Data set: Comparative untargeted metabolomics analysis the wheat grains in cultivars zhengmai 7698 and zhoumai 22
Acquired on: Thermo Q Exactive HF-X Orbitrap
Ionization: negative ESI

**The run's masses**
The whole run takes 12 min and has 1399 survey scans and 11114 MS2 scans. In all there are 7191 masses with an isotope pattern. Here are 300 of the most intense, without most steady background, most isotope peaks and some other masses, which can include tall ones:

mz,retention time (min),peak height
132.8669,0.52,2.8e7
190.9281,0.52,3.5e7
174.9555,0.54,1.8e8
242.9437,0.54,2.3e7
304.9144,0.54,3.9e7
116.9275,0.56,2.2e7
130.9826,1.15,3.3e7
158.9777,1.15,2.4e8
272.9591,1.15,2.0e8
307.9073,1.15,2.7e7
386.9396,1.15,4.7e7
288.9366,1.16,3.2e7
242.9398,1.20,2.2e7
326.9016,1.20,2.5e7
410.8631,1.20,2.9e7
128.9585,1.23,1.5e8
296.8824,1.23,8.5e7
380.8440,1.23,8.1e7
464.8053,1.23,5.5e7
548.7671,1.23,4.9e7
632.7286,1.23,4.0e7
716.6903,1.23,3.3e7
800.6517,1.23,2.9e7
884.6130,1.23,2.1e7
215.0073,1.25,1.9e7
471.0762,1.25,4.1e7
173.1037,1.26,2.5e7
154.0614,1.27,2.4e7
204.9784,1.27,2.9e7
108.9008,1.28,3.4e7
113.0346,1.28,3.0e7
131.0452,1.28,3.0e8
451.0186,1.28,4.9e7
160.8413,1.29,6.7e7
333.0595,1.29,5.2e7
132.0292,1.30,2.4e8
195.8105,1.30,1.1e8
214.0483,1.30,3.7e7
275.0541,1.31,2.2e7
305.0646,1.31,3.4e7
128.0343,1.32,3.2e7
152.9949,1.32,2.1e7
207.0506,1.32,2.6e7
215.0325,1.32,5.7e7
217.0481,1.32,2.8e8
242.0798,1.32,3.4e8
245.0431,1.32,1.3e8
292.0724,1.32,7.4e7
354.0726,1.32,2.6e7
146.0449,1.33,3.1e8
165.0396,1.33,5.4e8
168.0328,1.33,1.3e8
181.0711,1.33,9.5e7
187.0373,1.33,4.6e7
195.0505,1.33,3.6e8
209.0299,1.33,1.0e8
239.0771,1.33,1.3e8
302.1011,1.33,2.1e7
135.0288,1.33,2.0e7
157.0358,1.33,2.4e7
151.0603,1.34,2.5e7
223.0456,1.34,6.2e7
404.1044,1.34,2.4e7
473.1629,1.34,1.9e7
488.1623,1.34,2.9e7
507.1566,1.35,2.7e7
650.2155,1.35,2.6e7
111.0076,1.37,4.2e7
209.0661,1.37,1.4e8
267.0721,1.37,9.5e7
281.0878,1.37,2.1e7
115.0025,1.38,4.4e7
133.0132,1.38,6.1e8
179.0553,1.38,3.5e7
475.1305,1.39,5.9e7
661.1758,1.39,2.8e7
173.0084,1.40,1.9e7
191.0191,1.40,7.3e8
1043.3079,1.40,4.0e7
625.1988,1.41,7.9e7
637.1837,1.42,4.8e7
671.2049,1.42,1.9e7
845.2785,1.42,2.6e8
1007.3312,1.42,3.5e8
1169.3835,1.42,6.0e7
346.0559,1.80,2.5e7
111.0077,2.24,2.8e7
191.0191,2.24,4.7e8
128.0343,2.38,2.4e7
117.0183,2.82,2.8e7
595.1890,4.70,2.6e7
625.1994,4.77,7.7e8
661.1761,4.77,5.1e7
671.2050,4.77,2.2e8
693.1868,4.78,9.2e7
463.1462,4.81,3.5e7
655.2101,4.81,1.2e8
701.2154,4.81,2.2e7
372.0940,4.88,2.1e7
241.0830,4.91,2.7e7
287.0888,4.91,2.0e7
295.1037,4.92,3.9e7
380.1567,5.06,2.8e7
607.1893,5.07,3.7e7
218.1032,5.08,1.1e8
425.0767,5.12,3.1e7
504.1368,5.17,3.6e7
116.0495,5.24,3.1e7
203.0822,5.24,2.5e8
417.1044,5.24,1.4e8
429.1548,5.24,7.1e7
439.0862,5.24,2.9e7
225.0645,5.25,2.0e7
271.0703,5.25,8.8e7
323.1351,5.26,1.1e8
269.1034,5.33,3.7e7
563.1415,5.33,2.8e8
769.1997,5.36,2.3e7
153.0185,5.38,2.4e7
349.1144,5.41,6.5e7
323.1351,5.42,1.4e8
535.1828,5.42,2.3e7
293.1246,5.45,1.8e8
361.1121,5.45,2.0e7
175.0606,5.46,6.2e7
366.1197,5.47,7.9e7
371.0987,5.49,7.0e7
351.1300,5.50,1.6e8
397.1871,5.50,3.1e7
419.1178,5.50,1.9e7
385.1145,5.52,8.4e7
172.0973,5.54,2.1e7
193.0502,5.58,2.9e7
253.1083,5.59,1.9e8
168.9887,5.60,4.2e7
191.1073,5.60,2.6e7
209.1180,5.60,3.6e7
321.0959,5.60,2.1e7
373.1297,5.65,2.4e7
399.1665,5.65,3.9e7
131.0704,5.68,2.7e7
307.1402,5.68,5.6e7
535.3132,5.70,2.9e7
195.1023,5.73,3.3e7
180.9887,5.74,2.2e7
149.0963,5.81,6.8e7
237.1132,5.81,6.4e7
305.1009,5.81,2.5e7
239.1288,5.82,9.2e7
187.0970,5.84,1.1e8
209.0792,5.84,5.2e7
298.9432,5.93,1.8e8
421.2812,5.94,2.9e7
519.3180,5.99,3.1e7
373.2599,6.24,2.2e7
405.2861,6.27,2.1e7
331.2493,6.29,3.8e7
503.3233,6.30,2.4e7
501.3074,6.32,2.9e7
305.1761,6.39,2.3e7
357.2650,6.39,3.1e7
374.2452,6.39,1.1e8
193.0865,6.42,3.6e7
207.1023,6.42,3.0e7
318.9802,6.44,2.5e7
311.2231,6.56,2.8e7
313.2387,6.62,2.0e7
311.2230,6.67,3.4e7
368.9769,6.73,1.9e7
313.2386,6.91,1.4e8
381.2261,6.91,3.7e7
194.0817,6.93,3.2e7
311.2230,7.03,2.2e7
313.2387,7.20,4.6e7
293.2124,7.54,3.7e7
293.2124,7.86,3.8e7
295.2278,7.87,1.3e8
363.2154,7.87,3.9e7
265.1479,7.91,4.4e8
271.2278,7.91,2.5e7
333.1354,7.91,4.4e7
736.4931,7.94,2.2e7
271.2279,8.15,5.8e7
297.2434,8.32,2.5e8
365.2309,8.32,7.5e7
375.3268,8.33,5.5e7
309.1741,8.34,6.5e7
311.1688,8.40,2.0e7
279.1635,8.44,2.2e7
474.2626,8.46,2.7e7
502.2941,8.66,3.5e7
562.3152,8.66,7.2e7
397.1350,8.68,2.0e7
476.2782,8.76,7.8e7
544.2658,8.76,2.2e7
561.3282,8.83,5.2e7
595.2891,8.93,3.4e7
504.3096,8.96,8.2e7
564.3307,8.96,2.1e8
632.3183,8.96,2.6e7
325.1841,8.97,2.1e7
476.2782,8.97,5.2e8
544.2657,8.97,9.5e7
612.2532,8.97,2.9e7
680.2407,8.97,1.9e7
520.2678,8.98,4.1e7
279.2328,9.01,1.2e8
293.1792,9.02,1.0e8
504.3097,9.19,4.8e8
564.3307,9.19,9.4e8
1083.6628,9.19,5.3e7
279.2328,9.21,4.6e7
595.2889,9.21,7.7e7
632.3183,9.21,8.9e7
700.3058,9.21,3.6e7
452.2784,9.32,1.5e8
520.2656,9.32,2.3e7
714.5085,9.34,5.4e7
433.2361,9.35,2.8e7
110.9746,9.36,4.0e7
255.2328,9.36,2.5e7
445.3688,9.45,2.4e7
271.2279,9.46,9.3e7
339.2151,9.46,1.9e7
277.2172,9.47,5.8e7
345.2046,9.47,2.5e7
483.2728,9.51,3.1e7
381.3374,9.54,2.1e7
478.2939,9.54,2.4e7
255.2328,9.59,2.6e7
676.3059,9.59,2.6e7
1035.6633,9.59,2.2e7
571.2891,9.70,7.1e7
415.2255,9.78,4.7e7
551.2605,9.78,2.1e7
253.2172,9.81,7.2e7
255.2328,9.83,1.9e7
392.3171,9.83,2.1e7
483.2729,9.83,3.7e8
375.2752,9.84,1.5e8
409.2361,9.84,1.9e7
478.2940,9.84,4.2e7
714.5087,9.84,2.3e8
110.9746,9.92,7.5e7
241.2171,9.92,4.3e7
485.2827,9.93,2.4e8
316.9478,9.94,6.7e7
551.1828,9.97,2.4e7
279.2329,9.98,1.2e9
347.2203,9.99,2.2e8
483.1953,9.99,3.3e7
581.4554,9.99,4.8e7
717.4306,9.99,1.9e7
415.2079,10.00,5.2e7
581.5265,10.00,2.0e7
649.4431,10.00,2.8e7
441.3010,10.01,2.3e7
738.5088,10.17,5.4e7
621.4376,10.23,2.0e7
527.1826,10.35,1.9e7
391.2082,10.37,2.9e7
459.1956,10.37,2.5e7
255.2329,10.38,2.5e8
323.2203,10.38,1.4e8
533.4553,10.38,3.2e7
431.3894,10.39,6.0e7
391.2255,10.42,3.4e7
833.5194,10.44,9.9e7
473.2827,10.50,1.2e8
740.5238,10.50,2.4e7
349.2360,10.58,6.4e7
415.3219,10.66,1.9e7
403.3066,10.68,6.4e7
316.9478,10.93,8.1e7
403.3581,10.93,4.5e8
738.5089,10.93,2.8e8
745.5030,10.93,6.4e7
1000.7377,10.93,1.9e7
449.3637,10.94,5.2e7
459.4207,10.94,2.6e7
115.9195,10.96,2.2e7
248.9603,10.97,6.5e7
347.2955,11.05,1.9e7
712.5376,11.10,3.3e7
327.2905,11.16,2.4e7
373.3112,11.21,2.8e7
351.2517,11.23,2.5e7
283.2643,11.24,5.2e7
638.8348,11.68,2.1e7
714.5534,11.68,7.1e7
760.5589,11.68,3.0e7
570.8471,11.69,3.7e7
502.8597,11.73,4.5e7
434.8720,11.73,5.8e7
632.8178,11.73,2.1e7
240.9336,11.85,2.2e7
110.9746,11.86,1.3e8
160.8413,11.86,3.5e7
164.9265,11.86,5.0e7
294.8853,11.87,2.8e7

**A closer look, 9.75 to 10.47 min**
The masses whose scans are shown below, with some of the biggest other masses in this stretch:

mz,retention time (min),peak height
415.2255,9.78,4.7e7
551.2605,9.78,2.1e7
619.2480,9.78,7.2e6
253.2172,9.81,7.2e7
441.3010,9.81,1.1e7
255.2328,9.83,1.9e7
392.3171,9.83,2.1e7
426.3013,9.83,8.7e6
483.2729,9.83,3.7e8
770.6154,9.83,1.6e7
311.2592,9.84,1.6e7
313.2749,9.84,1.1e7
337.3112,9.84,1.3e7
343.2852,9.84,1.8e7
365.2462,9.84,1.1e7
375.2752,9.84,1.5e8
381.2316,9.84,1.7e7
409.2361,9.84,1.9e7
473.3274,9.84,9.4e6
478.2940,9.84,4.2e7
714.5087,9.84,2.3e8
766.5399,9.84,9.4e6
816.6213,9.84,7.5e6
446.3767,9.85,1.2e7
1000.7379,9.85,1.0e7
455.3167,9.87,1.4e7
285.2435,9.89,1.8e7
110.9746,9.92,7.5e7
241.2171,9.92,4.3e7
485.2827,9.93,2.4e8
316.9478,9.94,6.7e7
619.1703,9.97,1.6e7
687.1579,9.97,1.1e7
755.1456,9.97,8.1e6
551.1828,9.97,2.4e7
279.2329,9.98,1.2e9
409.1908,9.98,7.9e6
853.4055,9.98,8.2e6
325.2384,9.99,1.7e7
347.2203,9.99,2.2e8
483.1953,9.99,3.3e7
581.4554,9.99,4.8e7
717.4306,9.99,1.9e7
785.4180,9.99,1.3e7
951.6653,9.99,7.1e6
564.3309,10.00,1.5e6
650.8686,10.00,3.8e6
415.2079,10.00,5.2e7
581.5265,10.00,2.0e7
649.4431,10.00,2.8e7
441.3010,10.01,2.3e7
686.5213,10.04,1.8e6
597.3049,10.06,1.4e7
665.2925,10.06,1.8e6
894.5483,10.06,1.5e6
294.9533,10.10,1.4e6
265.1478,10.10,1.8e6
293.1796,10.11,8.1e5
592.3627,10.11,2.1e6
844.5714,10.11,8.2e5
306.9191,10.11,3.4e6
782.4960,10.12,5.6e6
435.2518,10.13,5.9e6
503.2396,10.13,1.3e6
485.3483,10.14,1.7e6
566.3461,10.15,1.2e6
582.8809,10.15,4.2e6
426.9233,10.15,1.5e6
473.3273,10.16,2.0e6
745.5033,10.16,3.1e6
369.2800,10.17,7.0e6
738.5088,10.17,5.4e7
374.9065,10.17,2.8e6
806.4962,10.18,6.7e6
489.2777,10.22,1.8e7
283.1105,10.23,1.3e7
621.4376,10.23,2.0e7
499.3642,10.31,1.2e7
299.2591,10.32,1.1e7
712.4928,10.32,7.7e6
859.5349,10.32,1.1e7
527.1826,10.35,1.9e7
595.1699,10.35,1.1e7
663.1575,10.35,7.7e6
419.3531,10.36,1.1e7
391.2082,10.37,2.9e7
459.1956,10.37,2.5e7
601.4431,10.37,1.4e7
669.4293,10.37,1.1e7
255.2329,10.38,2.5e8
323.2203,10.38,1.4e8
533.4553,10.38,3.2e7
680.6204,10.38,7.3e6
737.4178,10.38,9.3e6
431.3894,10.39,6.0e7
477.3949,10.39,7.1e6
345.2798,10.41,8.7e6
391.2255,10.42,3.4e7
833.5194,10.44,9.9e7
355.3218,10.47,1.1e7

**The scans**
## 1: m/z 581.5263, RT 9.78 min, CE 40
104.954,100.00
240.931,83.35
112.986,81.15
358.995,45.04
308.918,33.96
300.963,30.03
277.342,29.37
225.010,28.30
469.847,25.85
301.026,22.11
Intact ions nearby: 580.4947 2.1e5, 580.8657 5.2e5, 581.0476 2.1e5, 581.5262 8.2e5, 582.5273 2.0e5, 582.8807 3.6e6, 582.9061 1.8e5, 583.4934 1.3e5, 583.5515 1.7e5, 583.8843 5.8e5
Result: Likely inorganic or metal-containing ion. (p = 0.80)

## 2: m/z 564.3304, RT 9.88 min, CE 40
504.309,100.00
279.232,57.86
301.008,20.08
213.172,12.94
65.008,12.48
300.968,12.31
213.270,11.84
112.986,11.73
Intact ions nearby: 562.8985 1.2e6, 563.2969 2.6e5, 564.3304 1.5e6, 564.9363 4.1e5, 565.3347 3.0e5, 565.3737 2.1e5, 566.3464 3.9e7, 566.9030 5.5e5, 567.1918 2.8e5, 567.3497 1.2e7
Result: LPC 18:2, C26H50NO7P, [M+HCOO]-; lysophosphatidylcholine by its class-specific fragments.
Fragment ions:
  m/z 279.232 C18H31O2-

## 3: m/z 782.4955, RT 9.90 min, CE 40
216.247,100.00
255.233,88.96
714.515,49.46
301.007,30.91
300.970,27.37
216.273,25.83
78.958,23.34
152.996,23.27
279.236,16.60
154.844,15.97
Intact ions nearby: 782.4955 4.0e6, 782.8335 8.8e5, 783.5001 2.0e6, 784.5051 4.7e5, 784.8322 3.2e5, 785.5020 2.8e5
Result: Tentative composition C40H74NNaO10P-. This ion alone may not settle the call.

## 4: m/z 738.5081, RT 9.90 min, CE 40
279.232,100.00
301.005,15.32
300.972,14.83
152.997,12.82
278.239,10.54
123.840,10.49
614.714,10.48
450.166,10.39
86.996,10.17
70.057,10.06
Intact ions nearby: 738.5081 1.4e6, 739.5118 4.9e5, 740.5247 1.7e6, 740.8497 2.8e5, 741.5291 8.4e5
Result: Likely formula C41H74NO8P ([M-H]-, ion C41H73NO8P-). (p = 0.85). Likely class: Glycerophospholipids.
Candidates for C41H74NO8P [M-H]-, with the chance of each:
  CCCCCC=CCC=CCCCCCCCC(=O)NCCOP(=O)(O)OCC(O)COC(=O)CCCCCCCC=CC=CCCCCCC (0.26)
  CCC=CCC=CCC=CCCCCCCCC(=O)NCCOP(=O)(O)OCC(O)COC(=O)CCCCCCCC=CCCCCCCCC (0.09)
  LNAPE 18:2/N-18:2, CCCCCC=CCC=CCCCCCCCC(=O)NCCOP(=O)(O)OCC(O)COC(=O)CCCCCCCC=CCC=CCCCCC (0.05)
  not listed (0.60)

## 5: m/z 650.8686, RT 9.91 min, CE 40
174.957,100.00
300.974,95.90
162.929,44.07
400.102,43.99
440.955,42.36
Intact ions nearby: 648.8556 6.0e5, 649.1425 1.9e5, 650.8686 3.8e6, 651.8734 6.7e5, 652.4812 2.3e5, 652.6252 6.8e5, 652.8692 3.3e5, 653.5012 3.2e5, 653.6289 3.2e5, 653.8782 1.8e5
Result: Likely inorganic or metal-containing ion. (p = 0.65)

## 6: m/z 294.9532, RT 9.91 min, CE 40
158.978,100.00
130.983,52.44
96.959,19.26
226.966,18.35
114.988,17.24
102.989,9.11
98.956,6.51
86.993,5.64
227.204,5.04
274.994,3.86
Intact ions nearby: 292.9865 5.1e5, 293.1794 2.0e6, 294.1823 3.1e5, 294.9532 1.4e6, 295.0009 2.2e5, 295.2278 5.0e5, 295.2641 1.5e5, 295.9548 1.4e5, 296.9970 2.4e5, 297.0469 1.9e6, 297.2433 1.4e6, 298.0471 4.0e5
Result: Likely inorganic or metal-containing ion. (p = 0.80)

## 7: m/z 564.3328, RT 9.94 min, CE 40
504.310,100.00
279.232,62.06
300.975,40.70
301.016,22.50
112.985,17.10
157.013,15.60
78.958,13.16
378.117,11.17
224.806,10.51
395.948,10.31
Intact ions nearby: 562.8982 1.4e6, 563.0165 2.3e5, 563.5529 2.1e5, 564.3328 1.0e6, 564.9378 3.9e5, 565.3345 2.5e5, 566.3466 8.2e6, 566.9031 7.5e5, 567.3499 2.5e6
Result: Lipid: LPC 18:2 (C26H50NO7P, [M+HCOO]-).
Fragment ions:
  m/z 78.958 O3P-
  m/z 157.013 C6H5O5-
  m/z 279.232 C18H31O2-

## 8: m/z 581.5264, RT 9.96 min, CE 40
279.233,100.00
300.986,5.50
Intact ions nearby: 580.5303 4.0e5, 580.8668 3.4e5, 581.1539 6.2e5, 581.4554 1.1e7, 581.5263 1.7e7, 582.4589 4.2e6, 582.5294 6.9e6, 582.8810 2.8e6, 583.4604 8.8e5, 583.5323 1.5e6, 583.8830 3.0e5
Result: The ion is C35H69N2O4-. This ion alone may not settle the call.

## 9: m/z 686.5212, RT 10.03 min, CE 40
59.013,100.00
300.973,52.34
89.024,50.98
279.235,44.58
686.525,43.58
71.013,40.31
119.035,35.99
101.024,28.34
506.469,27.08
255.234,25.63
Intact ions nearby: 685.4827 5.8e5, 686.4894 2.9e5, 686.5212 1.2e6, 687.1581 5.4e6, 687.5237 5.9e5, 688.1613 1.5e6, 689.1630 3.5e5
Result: Likely formula C38H73NO9 ([M-H]-, ion C38H72NO9-). (p = 0.88) Likely class: Sphingolipids. The spectrum may be mixed.
Fragment ions:
  m/z 59.013 C2H3O2-
  m/z 71.013 C3H3O2-
  m/z 89.024 C3H5O3-
  m/z 101.024 C4H5O3-
  m/z 119.035 C4H7O4-
  m/z 506.469 C36H60N-

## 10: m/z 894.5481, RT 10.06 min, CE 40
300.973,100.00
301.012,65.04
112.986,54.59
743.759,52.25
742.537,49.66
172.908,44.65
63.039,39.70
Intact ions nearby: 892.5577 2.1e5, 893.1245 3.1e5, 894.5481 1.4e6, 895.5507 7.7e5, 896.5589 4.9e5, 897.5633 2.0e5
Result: A weak lead: PS 40:6, C46H78NO10P, [M+CH3COO]-. A better scan would help confirm this. (p = 0.67).
Fragment ions:
  m/z 300.973 C10H6O9P-
  m/z 742.537 C41H77NO8P- (C7H4O4 lost)

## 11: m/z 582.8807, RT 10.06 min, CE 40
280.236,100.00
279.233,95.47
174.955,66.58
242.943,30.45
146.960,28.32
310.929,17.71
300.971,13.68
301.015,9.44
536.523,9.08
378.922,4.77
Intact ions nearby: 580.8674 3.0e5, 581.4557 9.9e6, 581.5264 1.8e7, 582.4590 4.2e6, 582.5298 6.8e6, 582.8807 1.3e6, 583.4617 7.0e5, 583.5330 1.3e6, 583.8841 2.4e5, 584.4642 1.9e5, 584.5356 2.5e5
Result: Likely inorganic or metal-containing ion. A better scan would help confirm this. (p = 0.78) The spectrum may be mixed.

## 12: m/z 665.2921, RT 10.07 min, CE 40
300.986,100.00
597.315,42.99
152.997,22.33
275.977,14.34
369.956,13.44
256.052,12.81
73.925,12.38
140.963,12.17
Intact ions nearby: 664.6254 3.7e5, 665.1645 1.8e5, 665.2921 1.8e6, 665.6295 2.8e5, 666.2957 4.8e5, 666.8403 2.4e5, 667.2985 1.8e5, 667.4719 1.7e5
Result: Tentative composition C28H51NaO14P-. This ion alone may not settle the call.

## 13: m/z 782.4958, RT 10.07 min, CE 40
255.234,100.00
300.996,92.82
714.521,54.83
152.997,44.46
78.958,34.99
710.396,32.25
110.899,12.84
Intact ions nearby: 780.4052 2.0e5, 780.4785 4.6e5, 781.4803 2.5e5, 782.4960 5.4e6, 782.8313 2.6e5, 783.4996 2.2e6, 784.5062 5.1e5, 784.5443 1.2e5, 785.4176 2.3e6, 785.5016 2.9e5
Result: Tentative composition C40H74NNaO10P-. This ion alone may not settle the call.

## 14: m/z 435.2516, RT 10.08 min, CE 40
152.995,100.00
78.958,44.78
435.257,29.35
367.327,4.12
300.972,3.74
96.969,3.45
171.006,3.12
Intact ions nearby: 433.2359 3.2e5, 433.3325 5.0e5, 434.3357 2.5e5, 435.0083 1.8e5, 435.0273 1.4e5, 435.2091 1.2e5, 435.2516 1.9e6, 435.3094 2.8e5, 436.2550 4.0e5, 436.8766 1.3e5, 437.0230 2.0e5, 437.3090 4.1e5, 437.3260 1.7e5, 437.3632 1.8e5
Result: Lipid LPA 18:1 (C21H41O7P, [M-H]-), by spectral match.
Fragment ions:
  m/z 78.958 O3P-
  m/z 96.969 H2O4P-
  m/z 152.995 C3H6O5P-

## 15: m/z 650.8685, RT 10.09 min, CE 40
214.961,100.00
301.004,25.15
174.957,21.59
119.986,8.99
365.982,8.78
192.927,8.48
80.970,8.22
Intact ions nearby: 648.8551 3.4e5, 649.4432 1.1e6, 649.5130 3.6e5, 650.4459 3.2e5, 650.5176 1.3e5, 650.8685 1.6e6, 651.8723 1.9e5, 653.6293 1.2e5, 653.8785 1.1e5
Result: Likely inorganic or metal-containing ion. (p = 0.65)

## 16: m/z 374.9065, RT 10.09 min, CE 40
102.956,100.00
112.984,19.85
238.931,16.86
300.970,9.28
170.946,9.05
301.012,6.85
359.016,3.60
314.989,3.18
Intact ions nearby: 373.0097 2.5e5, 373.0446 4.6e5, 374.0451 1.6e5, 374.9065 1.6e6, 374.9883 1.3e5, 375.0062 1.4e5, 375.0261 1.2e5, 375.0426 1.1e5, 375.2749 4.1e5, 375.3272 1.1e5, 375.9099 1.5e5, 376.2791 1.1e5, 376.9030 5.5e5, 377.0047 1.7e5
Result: Likely salt cluster ion: C5H5O10ClNa5-. A better scan would help confirm this. (p = 0.95)

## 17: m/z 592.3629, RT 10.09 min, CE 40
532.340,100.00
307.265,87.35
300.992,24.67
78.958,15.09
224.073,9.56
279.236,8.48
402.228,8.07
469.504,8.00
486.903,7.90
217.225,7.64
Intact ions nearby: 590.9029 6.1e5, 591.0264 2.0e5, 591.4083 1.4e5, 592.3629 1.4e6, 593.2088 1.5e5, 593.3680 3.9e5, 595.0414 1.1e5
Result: The ion is C29H55NO9P-. A better scan would help confirm this.

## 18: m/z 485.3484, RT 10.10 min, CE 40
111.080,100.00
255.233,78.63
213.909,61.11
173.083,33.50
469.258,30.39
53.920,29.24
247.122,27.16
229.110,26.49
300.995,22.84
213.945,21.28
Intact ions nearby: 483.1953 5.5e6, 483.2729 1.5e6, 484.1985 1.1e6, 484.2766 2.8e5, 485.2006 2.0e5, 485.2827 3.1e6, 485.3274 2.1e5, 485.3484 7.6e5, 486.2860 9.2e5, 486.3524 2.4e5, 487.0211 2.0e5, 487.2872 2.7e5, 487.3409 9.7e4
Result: The ion is C27H49O7-. A better scan would help confirm this. The spectrum may be mixed.

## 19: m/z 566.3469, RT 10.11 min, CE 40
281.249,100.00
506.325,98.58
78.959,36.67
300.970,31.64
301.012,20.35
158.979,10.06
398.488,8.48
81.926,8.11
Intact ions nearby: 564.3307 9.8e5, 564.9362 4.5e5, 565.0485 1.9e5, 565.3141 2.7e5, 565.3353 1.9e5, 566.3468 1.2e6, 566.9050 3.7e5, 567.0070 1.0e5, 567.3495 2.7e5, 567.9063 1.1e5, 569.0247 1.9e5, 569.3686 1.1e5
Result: Level 3: LPC 18:1 | C26H52NO7P | [M+HCOO]-. The chain is known only by its carbons and double bonds.
Fragment ions:
  m/z 78.959 O3P-
  m/z 158.979 C4HNO6-•

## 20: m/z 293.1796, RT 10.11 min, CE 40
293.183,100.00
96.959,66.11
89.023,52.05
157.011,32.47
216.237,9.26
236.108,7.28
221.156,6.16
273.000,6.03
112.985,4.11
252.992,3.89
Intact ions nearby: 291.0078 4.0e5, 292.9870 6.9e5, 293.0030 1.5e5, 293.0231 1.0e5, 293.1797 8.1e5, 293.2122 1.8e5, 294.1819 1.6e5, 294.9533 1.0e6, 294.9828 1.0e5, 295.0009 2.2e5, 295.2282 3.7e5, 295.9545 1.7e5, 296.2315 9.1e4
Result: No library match. Candidate ion formulas, none certain: C14H29O4S- 0.75. The first would be C14H30O4S as [M-H]-. Under C14H29O4S-: fragment formulas: 221.156 C11H25O2S-, 96.959 HO4S-, 89.023 C3H5O3-. The spectrum may be mixed.

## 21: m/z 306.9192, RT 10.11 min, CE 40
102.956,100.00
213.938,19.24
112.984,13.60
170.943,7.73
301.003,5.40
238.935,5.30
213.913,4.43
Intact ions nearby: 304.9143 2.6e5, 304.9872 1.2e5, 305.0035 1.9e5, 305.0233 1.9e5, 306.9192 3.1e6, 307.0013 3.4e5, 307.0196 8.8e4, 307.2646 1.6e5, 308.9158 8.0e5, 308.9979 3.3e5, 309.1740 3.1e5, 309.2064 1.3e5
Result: Likely inorganic or metal-containing ion. (p = 0.80)

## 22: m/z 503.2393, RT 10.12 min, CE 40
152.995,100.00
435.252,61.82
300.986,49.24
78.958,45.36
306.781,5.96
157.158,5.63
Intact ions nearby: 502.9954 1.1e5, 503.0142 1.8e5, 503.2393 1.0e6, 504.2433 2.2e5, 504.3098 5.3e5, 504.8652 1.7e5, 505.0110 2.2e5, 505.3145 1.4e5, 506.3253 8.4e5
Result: Comes out with scan 14, and together they fit one molecule, C21H41O7P, as [M-H]- there and [M-H+HCOONa]- here. Likely the lipid LPA 18:1 (C21H41O7P, [M-H+HCOONa]-). This ion alone may not settle the call. (p = 0.83).
Fragment ions:
  m/z 78.958 O3P-
  m/z 157.158 C10H21O-

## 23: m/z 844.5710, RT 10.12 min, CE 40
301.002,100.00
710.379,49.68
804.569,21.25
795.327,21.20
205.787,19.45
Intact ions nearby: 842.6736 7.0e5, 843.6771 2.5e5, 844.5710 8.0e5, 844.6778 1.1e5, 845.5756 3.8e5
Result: Tentative composition C45H83NO11P-.

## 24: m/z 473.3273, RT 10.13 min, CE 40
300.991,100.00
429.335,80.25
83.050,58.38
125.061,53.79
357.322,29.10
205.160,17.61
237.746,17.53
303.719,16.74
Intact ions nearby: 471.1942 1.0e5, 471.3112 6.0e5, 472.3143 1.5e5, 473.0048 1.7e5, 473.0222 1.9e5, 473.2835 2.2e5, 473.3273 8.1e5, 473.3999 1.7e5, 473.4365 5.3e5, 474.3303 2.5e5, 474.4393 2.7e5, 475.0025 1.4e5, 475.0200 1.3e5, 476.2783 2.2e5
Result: Tentative composition C29H45O5-. The spectrum may be mixed.

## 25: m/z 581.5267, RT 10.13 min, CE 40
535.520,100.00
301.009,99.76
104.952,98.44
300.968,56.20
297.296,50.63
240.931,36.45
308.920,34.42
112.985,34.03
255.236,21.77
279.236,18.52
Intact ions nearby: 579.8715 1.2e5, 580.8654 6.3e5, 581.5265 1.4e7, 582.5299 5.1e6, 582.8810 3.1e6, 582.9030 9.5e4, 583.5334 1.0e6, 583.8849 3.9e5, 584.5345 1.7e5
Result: The ion is C35H69N2O4-. This ion alone may not settle the call. Much of the strong signal is not assigned to this ion.

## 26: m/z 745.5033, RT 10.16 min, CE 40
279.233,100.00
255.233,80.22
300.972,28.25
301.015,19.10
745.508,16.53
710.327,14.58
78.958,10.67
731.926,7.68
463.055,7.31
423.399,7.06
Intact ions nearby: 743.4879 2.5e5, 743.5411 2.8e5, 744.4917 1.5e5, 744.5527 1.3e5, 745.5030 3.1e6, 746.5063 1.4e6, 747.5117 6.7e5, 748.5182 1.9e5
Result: The ion is C40H74O10P-. A better scan would help confirm this.

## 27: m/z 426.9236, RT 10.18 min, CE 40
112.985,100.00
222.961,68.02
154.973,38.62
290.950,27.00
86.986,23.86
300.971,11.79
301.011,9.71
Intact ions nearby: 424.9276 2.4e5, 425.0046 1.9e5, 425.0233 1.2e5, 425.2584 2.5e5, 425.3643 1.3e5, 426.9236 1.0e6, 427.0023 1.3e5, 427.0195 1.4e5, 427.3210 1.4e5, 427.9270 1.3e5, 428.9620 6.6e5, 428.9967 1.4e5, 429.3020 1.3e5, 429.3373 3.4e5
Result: Likely inorganic or metal-containing ion. (p = 0.80)

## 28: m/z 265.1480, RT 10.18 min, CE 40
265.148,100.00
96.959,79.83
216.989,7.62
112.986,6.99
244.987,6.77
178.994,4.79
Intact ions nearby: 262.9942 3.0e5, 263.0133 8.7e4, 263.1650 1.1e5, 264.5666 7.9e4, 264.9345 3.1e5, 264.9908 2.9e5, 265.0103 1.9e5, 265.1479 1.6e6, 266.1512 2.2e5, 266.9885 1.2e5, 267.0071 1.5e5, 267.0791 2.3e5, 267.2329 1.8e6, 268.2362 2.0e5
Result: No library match. Candidate ion formulas, none certain: C12H25O4S- 0.21.

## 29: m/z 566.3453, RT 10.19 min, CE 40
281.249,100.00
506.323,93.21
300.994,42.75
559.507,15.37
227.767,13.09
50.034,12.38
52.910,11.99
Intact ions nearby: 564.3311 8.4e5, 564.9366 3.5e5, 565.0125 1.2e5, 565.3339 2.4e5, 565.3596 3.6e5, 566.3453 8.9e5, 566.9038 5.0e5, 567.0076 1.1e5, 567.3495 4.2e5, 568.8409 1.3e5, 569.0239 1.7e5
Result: lysophosphatidylcholine; LPC 18:1; C26H52NO7P; [M+HCOO]-.
Fragment ions:
  m/z 506.323 C25H49NO7P- (C2H4O2 lost)

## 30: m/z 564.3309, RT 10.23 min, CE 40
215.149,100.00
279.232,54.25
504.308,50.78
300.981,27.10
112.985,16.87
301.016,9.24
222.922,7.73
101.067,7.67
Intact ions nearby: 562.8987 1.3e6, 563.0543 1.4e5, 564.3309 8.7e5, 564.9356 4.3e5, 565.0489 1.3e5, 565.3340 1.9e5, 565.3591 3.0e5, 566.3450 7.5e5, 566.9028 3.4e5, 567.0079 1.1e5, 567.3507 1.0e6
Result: Lipid: LPC 18:2 (C26H50NO7P, [M+HCOO]-).
Fragment ions:
  m/z 279.232 C18H31O2-
  m/z 504.308 C25H47NO7P- (C2H4O2 lost)

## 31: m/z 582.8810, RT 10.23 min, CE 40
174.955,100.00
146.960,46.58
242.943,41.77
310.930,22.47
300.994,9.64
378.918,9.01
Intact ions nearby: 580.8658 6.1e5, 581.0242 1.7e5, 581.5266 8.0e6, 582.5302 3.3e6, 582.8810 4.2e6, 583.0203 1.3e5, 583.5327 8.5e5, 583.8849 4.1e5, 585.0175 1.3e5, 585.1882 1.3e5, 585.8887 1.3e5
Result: Likely inorganic or metal-containing ion. (p = 0.80) The spectrum may be mixed.

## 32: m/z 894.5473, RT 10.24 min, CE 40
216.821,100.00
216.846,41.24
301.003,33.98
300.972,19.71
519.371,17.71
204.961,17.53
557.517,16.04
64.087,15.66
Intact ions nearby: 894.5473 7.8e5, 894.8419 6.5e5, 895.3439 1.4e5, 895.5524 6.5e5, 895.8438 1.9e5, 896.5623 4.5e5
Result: Tentative composition C48H81NO12P-. A better scan would help confirm this. Much of the strong signal is not assigned to this ion.

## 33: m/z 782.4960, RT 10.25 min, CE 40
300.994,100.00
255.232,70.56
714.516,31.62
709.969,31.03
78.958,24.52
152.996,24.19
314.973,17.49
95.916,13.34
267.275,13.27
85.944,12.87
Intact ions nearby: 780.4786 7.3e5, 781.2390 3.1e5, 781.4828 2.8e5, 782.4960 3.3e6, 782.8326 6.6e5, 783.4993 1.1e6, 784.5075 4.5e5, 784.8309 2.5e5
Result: Tentative composition C40H74NNaO10P-. This ion alone may not settle the call.

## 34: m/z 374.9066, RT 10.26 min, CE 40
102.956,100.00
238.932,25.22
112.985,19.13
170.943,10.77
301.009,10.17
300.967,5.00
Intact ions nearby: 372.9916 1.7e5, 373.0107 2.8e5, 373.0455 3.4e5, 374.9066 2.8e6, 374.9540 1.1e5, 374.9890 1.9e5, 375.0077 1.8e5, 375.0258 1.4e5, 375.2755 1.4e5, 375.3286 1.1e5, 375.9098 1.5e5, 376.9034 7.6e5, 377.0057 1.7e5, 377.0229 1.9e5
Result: Likely salt cluster ion: C5H5O10ClNa5-. (p = 0.97)

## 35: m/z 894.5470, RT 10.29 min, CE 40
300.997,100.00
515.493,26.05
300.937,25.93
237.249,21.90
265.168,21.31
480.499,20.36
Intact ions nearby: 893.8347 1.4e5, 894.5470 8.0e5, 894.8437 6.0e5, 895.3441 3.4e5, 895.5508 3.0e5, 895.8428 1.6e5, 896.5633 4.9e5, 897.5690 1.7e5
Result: Tentative composition C46H82NNaO12P-. This ion alone may not settle the call. (p = 0.78)

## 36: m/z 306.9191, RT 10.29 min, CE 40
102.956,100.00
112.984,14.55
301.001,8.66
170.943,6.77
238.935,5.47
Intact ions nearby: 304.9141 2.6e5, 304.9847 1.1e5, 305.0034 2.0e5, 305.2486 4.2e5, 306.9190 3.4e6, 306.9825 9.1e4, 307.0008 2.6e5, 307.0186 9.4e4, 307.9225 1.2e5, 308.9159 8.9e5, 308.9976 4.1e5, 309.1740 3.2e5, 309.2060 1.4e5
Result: Likely inorganic or metal-containing ion. (p = 0.80)

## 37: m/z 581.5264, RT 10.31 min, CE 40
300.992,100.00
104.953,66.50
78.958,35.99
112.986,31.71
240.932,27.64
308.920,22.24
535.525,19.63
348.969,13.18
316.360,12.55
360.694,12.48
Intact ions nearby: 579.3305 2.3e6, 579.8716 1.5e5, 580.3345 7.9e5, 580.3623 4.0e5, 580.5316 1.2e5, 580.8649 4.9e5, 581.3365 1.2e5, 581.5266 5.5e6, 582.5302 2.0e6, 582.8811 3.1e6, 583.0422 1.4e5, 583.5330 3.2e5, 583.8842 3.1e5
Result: Tentative composition C35H69N2O4-. This ion alone may not settle the call. Much of the strong signal is not assigned to this ion.

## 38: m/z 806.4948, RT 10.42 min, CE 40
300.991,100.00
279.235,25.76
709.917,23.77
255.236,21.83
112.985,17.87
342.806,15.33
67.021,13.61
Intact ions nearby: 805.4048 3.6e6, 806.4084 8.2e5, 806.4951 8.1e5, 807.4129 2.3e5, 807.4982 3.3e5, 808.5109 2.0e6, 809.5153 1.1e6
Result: This mass peaks at the same time as that of scan 4, and together they fit one molecule, C41H74NO8P, as [M-H]- there and [M-H+HCOONa]- here. That would make the ion C42H74NNaO10P-.

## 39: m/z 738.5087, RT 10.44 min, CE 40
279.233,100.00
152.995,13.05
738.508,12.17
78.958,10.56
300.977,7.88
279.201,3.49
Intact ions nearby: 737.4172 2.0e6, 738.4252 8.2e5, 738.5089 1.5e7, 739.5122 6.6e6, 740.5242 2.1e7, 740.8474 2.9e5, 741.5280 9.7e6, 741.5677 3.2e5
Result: Tentative composition C41H73NO8P-. A better scan would help confirm this.

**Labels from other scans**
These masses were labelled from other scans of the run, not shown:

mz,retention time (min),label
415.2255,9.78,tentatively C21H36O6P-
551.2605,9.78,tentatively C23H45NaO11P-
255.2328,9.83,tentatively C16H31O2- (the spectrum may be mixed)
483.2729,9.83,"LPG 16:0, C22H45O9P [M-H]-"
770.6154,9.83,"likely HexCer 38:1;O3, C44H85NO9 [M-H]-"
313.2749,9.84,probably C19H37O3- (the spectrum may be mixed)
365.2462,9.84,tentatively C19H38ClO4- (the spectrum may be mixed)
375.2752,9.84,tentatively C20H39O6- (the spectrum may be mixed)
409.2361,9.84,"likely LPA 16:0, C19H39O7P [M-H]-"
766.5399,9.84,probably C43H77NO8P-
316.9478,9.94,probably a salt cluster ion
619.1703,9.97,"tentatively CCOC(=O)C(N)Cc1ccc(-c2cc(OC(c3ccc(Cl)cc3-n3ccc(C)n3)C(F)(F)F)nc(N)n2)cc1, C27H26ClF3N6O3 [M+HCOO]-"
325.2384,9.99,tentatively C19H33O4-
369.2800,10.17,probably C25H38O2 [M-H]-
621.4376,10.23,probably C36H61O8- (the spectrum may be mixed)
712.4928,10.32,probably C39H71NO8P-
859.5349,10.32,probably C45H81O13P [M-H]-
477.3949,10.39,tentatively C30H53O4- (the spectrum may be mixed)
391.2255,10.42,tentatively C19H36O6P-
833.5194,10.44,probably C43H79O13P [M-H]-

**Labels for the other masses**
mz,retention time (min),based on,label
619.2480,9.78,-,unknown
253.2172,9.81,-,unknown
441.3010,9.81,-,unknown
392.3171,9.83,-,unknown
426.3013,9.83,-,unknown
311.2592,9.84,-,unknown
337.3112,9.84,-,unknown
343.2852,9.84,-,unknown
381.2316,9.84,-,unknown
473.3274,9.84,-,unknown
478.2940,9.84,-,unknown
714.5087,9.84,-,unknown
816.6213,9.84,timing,probably [M+HCOO]- of the molecule that gives 770.6154 (likely HexCer 38:1;O3)
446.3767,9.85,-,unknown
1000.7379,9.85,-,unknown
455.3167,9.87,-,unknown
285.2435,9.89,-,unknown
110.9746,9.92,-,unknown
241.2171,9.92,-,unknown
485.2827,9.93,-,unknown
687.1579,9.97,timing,probably [M+HCOO+HCOONa]- of the molecule that gives 619.1703 (C27H26ClF3N6O3)
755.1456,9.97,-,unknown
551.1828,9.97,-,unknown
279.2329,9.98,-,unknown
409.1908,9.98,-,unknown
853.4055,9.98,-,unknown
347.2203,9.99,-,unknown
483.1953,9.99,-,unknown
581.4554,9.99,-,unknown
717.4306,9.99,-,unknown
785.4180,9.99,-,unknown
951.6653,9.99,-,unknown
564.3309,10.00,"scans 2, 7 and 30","LPC 18:2, C26H50NO7P [M+HCOO]-"
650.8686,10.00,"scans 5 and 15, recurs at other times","probably an inorganic or metal-containing ion (perhaps background, or a peak's tail)"
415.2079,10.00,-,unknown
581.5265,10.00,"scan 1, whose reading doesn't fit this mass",unknown
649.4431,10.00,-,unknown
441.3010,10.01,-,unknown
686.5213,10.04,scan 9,probably C38H73NO9 [M-H]- (the spectrum may be mixed)
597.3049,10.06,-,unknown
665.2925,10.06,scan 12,tentatively C28H51NaO14P-
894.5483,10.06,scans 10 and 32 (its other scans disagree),"tentatively PS 40:6, C46H78NO10P [M+CH3COO]-"
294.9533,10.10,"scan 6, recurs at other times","probably an inorganic or metal-containing ion (perhaps background, or a peak's tail)"
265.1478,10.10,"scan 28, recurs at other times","unknown (perhaps background, or a peak's tail)"
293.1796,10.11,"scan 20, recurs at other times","unknown (perhaps background, or a peak's tail)"
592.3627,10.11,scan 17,probably C29H55NO9P-
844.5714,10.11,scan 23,tentatively C45H83NO11P-
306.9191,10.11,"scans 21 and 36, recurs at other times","probably an inorganic or metal-containing ion (perhaps background, or a peak's tail)"
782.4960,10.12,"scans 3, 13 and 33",tentatively C40H74NNaO10P-
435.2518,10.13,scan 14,"putatively LPA 18:1, C21H41O7P [M-H]-"
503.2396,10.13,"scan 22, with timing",probably [M-H+HCOONa]- of the molecule that gives 435.2518 (putatively LPA 18:1)
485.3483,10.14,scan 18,probably C27H49O7- (the spectrum may be mixed)
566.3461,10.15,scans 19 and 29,"LPC 18:1, C26H52NO7P [M+HCOO]-"
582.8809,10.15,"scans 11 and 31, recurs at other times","probably an inorganic or metal-containing ion (perhaps background, or a peak's tail)"
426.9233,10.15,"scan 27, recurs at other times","probably an inorganic or metal-containing ion (perhaps background, or a peak's tail)"
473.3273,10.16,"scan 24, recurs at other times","tentatively C29H45O5- (the spectrum may be mixed) (perhaps background, or a peak's tail)"
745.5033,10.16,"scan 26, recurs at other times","probably C40H74O10P- (perhaps background, or a peak's tail)"
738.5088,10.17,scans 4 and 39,probably C41H74NO8P [M-H]-
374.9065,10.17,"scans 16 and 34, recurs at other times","probably a salt cluster ion (perhaps background, or a peak's tail)"
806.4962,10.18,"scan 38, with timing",probably [M-H+HCOONa]- of the molecule that gives 738.5088 (C41H74NO8P)
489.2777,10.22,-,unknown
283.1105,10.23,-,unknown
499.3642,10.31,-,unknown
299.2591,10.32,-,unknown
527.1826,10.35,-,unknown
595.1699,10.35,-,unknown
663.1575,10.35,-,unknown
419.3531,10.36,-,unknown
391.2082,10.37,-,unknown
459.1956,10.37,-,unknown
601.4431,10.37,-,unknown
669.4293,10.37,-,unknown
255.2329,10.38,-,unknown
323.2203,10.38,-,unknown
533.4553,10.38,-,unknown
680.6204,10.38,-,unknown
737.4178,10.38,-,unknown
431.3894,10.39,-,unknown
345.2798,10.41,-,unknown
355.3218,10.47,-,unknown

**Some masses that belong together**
- At 9.83 min, 2 masses probably come from one molecule, likely HexCer 38:1;O3 (C44H85NO9): 770.6154 [M-H]- and 816.6213 [M+HCOO]-.
- At 9.97 min, 2 masses probably come from one molecule, tentatively CCOC(=O)C(N)Cc1ccc(-c2cc(OC(c3ccc(Cl)cc3-n3ccc(C)n3)C(F)(F)F)nc(N)n2)cc1 (C27H26ClF3N6O3): 619.1703 [M+HCOO]- and 687.1579 [M+HCOO+HCOONa]-.
- At 10.13 min, 2 masses probably come from one molecule, putatively LPA 18:1 (C21H41O7P): 435.2518 [M-H]- and 503.2396 [M-H+HCOONa]-.
- At 10.17 min, 2 masses probably come from one molecule, C41H74NO8P: 738.5088 [M-H]- and 806.4962 [M-H+HCOONa]-.